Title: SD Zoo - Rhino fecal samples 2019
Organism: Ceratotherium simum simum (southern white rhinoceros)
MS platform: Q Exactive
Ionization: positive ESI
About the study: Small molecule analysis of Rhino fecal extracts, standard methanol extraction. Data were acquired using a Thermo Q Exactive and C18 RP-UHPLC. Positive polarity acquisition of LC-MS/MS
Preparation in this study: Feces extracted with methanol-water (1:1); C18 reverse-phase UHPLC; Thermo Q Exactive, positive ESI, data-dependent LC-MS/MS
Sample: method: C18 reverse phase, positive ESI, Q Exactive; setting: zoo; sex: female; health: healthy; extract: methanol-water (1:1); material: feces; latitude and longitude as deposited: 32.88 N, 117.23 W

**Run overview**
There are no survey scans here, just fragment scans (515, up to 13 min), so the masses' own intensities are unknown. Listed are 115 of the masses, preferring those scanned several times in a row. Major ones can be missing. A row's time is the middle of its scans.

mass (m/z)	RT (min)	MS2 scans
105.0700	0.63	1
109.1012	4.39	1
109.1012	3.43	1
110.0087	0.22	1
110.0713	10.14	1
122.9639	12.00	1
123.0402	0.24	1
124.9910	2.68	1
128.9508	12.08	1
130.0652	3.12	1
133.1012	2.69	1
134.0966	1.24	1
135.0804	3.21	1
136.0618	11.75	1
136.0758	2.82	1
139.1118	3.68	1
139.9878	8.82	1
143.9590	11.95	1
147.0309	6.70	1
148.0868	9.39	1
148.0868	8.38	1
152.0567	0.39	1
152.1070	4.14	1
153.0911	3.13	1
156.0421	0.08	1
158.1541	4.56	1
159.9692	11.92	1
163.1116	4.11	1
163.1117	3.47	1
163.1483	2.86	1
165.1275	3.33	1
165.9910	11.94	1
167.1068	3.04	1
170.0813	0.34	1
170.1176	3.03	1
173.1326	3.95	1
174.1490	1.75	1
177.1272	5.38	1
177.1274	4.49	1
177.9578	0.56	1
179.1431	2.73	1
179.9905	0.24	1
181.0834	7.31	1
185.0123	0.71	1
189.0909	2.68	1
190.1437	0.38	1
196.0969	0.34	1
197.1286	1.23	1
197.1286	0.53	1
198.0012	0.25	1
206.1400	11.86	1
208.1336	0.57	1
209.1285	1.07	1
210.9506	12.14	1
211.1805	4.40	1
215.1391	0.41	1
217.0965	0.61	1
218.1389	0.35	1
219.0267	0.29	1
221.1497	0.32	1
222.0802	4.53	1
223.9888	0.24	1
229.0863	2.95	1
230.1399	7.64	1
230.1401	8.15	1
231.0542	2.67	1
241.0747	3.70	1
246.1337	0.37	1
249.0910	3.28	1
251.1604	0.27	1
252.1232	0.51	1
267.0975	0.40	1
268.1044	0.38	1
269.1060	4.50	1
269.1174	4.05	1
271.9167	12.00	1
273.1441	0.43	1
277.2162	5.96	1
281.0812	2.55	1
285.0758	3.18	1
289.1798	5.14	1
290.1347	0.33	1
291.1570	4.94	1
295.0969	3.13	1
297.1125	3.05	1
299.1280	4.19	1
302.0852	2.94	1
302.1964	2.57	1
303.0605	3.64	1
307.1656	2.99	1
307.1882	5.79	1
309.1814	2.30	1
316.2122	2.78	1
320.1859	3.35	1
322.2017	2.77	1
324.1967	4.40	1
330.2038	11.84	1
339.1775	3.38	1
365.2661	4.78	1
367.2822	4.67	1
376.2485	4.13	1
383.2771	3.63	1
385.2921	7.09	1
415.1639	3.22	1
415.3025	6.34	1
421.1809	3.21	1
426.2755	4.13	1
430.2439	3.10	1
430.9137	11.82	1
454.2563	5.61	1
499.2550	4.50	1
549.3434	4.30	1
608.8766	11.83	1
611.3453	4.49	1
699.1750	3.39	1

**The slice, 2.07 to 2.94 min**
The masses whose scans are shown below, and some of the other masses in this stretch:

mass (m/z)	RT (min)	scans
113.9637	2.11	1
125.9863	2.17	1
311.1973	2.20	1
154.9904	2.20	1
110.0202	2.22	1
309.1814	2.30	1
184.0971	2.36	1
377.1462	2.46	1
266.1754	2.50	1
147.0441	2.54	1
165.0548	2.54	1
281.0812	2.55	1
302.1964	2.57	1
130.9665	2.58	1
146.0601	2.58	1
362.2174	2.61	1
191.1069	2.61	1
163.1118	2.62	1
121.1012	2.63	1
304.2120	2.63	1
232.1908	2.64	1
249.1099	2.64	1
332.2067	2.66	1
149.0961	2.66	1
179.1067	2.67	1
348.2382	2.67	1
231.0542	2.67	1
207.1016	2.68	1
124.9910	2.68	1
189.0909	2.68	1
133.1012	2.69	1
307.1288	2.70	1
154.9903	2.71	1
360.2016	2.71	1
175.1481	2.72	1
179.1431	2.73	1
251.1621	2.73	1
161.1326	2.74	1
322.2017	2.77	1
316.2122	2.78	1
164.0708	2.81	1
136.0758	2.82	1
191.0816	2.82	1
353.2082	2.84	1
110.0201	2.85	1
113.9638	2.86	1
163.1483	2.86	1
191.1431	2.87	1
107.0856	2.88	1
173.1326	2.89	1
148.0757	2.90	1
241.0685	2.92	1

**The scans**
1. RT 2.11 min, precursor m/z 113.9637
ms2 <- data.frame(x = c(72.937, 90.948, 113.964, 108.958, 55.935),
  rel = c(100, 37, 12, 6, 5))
Likely inorganic or metal-containing ion. Estimated probability 0.80.

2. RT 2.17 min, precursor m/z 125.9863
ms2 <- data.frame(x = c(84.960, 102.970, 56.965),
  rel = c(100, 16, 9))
Probably not a sample metabolite as such: calcium adduct ion, CaC3H4NO2+. Estimated probability 0.65.

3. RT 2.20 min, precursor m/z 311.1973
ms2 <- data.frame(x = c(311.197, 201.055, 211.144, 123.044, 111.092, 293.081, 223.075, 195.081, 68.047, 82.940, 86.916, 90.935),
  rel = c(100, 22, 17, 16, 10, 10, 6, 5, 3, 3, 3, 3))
Low-mass fragments fit 123.044 C7H7O2+, 111.092 C6H11N2+.

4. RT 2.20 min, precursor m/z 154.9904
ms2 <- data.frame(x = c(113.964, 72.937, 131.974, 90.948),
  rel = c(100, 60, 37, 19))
Likely inorganic or metal-containing ion. Estimated probability 0.80.

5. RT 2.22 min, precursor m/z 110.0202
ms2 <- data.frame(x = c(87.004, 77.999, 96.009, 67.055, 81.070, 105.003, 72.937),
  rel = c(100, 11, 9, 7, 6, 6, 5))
Likely inorganic or metal-containing ion. This scan alone may not settle the call. Estimated probability 0.90.

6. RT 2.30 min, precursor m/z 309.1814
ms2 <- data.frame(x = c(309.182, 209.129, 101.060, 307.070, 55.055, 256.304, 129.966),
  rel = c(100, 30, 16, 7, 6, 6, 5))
Ion formula probably C16H25N2O4+. Estimated probability 0.58.
Peaks: 55.055 C4H7+; 101.060 C5H9O2+; 209.129 C11H17N2O2+; 309.182 C16H25N2O4+ (precursor)

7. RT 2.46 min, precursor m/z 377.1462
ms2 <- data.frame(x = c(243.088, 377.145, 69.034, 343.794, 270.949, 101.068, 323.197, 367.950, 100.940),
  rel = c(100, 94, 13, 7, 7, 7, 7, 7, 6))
Tentatively Riboflavin, Cc1cc2nc3c(=O)[nH]c(=O)nc-3n(CC(O)C(O)C(O)CO)c2cc1C (C17H20N4O6, [M+H]+). Estimated probability 0.66. Likely class: Pteridines and derivatives.
Possible structures for C17H20N4O6 [M+H]+ (probability): Riboflavin, Cc1cc2nc3c(=O)[nH]c(=O)nc-3n(CC(O)C(O)C(O)CO)c2cc1C 0.66; Cc1ccc2c(nc3c(=O)[nH]c(=O)nc-3n2CC(O)C(O)C(O)CO)c1C 0.06; not listed 0.28
Peaks: 69.034 C4H5O+; 243.088 C12H11N4O2+; 377.145 C17H21N4O6+ (precursor)

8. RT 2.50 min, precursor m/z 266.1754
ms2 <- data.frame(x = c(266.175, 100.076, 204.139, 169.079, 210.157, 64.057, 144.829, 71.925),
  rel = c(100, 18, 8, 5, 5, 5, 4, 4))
Ion C15H24NO3+, likely [M+H]+ of C15H23NO3; structure open. Estimated probability 0.70.
Possible structures for C15H23NO3 [M+H]+ (probability): 1-(2,5-dimethylphenoxy)-3-morpholin-4-ylpropan-2-ol, Cc1ccc(C)c(OCC(O)CN2CCOCC2)c1 0.14; not listed 0.86
Peaks: 100.076 C5H10NO+; 204.139 C13H18NO+ loss of C2H6O2; 266.175 C15H24NO3+ (precursor)

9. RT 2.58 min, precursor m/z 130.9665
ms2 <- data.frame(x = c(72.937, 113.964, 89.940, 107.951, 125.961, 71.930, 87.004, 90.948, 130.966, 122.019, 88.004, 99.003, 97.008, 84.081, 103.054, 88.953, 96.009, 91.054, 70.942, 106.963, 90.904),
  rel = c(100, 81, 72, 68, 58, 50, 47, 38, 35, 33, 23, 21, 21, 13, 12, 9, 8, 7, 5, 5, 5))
Probably not a sample metabolite as such: iron adduct ion, FeC2H5NO2+. Estimated probability 0.97.

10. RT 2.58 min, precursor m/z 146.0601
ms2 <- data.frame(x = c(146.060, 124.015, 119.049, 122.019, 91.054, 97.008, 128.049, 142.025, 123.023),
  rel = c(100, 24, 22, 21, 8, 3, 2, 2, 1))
Composition C9H8NO+; not identified further.

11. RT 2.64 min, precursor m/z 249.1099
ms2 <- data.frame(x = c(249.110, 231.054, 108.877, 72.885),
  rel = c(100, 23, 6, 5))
Ion formula probably C12H18NaO4+.

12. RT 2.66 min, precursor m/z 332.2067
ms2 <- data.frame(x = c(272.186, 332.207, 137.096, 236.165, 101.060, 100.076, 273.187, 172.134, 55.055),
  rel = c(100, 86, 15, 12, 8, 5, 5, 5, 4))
Ion C16H30NO6+, likely [M+H]+ of C16H29NO6; structure open. Estimated probability 0.78.
Peaks: 55.055 C4H7+; 100.076 C5H10NO+; 101.060 C5H9O2+; 137.096 C9H13O+; 172.134 C9H18NO2+; 236.165 C14H22NO2+; 272.186 C14H26NO4+ loss of C2H4O2; 332.207 C16H30NO6+ (precursor)

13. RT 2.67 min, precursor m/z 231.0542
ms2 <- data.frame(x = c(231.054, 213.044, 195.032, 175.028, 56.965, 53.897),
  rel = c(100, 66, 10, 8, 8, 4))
Likely metal adduct ion. Estimated probability 0.95.

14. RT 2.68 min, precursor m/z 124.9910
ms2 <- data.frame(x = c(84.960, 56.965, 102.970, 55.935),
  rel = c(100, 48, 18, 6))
Likely inorganic or metal-containing ion. Estimated probability 0.80.

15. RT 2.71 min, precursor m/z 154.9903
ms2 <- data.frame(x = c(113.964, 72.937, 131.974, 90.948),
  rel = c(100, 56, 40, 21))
Likely inorganic or metal-containing ion. Estimated probability 0.80.

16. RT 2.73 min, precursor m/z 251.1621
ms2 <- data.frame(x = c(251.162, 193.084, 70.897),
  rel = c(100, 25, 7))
Ion C13H24NaO3+, likely [M+Na]+ of C13H24O3; structure open. This scan alone may not settle the call. Estimated probability 0.73.
Possible structures for C13H24O3 [M+Na]+ (probability): menthyl lactate, CC1CCC(C(C)C)C(OC(=O)C(C)O)C1 0.24; not listed 0.76
Peaks: 193.084 C9H14NaO3+ loss of C4H10; 251.162 C13H24NaO3+ (precursor)

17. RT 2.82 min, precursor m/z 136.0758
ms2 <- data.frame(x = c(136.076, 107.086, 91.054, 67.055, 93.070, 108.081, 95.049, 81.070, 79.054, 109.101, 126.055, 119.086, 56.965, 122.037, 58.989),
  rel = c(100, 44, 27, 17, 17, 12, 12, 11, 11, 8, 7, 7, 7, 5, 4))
Composition C8H10NO+; not identified further. Estimated probability 1.00.
Peaks: 67.055 C5H7+ loss of C3H3NO; 79.054 C6H7+ loss of C2H3NO; 81.070 C6H9+ loss of C2HNO; 91.054 C7H7+ loss of CH3NO; 93.070 C7H9+ loss of HNCO; 95.049 C6H7O+ loss of C2H3N; 108.081 C7H10N+ loss of CO; 136.076 C8H10NO+ (precursor)

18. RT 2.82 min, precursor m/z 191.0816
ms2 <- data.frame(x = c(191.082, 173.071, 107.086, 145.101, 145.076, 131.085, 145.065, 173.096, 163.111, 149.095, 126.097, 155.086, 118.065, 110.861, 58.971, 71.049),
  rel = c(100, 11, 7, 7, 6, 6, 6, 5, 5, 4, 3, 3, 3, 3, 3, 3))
Composition C10H11N2O2+; not identified further.

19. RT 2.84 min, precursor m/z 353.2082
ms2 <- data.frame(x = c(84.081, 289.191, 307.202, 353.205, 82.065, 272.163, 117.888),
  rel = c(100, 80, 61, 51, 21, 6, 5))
Neutral losses: CH2O2 to 307.202, CH2O2 + H2O to 289.191. Formula candidates: C18H29N2O5+, score 0.53. Top candidate: [M+H]+ of C18H28N2O5. If C18H29N2O5+: assigned ions: 307.202 C17H27N2O3+, 289.191 C17H25N2O2+, 84.081 C5H10N+, 82.065 C5H8N+.

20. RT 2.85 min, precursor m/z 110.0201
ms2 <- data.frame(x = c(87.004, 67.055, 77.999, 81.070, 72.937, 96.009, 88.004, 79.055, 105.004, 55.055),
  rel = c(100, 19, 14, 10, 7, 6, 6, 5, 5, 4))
Likely inorganic or metal-containing ion. This scan alone may not settle the call. Estimated probability 0.90.

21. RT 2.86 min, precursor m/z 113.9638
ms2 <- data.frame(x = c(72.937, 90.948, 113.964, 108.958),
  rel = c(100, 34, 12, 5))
Probably not a sample metabolite as such: iron adduct ion, FeC2H4NO+. Estimated probability 0.97.

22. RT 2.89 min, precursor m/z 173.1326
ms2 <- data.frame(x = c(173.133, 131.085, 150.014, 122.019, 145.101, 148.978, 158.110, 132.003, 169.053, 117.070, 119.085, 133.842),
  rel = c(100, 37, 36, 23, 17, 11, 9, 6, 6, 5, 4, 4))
Composition C13H17+; not identified further. This scan alone may not settle the call.

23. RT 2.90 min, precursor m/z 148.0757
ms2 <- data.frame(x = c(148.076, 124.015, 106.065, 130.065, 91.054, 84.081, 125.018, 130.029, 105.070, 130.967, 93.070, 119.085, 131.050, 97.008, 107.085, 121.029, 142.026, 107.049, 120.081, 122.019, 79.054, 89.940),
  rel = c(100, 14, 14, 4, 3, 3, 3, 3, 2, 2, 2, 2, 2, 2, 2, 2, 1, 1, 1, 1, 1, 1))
Composition C9H10NO+; not identified further.

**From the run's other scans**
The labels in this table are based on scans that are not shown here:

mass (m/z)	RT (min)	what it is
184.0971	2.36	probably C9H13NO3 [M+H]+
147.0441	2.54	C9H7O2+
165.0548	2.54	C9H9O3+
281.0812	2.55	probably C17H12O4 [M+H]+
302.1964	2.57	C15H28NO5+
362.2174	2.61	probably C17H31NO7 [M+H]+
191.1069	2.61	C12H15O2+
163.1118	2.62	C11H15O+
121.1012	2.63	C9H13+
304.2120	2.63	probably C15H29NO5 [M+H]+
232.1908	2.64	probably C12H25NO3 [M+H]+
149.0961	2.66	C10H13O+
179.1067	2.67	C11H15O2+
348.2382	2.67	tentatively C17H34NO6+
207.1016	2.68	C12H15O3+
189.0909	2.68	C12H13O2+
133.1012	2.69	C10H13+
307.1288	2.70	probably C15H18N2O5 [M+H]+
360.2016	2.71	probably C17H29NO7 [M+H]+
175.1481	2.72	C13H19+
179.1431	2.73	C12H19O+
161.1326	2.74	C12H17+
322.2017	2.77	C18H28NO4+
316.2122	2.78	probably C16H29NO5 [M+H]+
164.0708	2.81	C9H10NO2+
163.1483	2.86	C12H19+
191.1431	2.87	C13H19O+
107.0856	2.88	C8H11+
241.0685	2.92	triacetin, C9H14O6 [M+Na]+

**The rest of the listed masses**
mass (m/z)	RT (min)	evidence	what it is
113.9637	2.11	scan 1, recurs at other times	probably an inorganic or metal-containing ion (perhaps background, or a peak's tail)
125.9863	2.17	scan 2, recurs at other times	probably a calcium adduct ion (perhaps background, or a peak's tail)
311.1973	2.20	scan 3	unassigned
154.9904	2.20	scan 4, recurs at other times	probably an inorganic or metal-containing ion (perhaps background, or a peak's tail)
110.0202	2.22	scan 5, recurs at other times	probably an inorganic or metal-containing ion (perhaps background, or a peak's tail)
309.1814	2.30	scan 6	tentatively C16H25N2O4+
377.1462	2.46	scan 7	tentatively Riboflavin, C17H20N4O6 [M+H]+
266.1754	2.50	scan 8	probably C15H23NO3 [M+H]+
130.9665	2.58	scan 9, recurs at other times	probably an iron adduct ion (perhaps background, or a peak's tail)
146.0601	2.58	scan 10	probably C9H8NO+
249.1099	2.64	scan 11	tentatively C12H18NaO4+
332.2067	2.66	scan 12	probably C16H29NO6 [M+H]+
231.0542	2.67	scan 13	probably a metal adduct ion
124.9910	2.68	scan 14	probably an inorganic or metal-containing ion
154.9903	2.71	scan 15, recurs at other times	probably an inorganic or metal-containing ion (perhaps background, or a peak's tail)
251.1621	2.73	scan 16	probably C13H24O3 [M+Na]+
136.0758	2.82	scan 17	C8H10NO+
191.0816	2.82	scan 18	probably C10H11N2O2+
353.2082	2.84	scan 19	unassigned
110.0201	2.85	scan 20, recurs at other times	probably an inorganic or metal-containing ion (perhaps background, or a peak's tail)
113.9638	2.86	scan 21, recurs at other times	probably an iron adduct ion (perhaps background, or a peak's tail)
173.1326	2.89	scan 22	probably C13H17+
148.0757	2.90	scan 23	probably C9H10NO+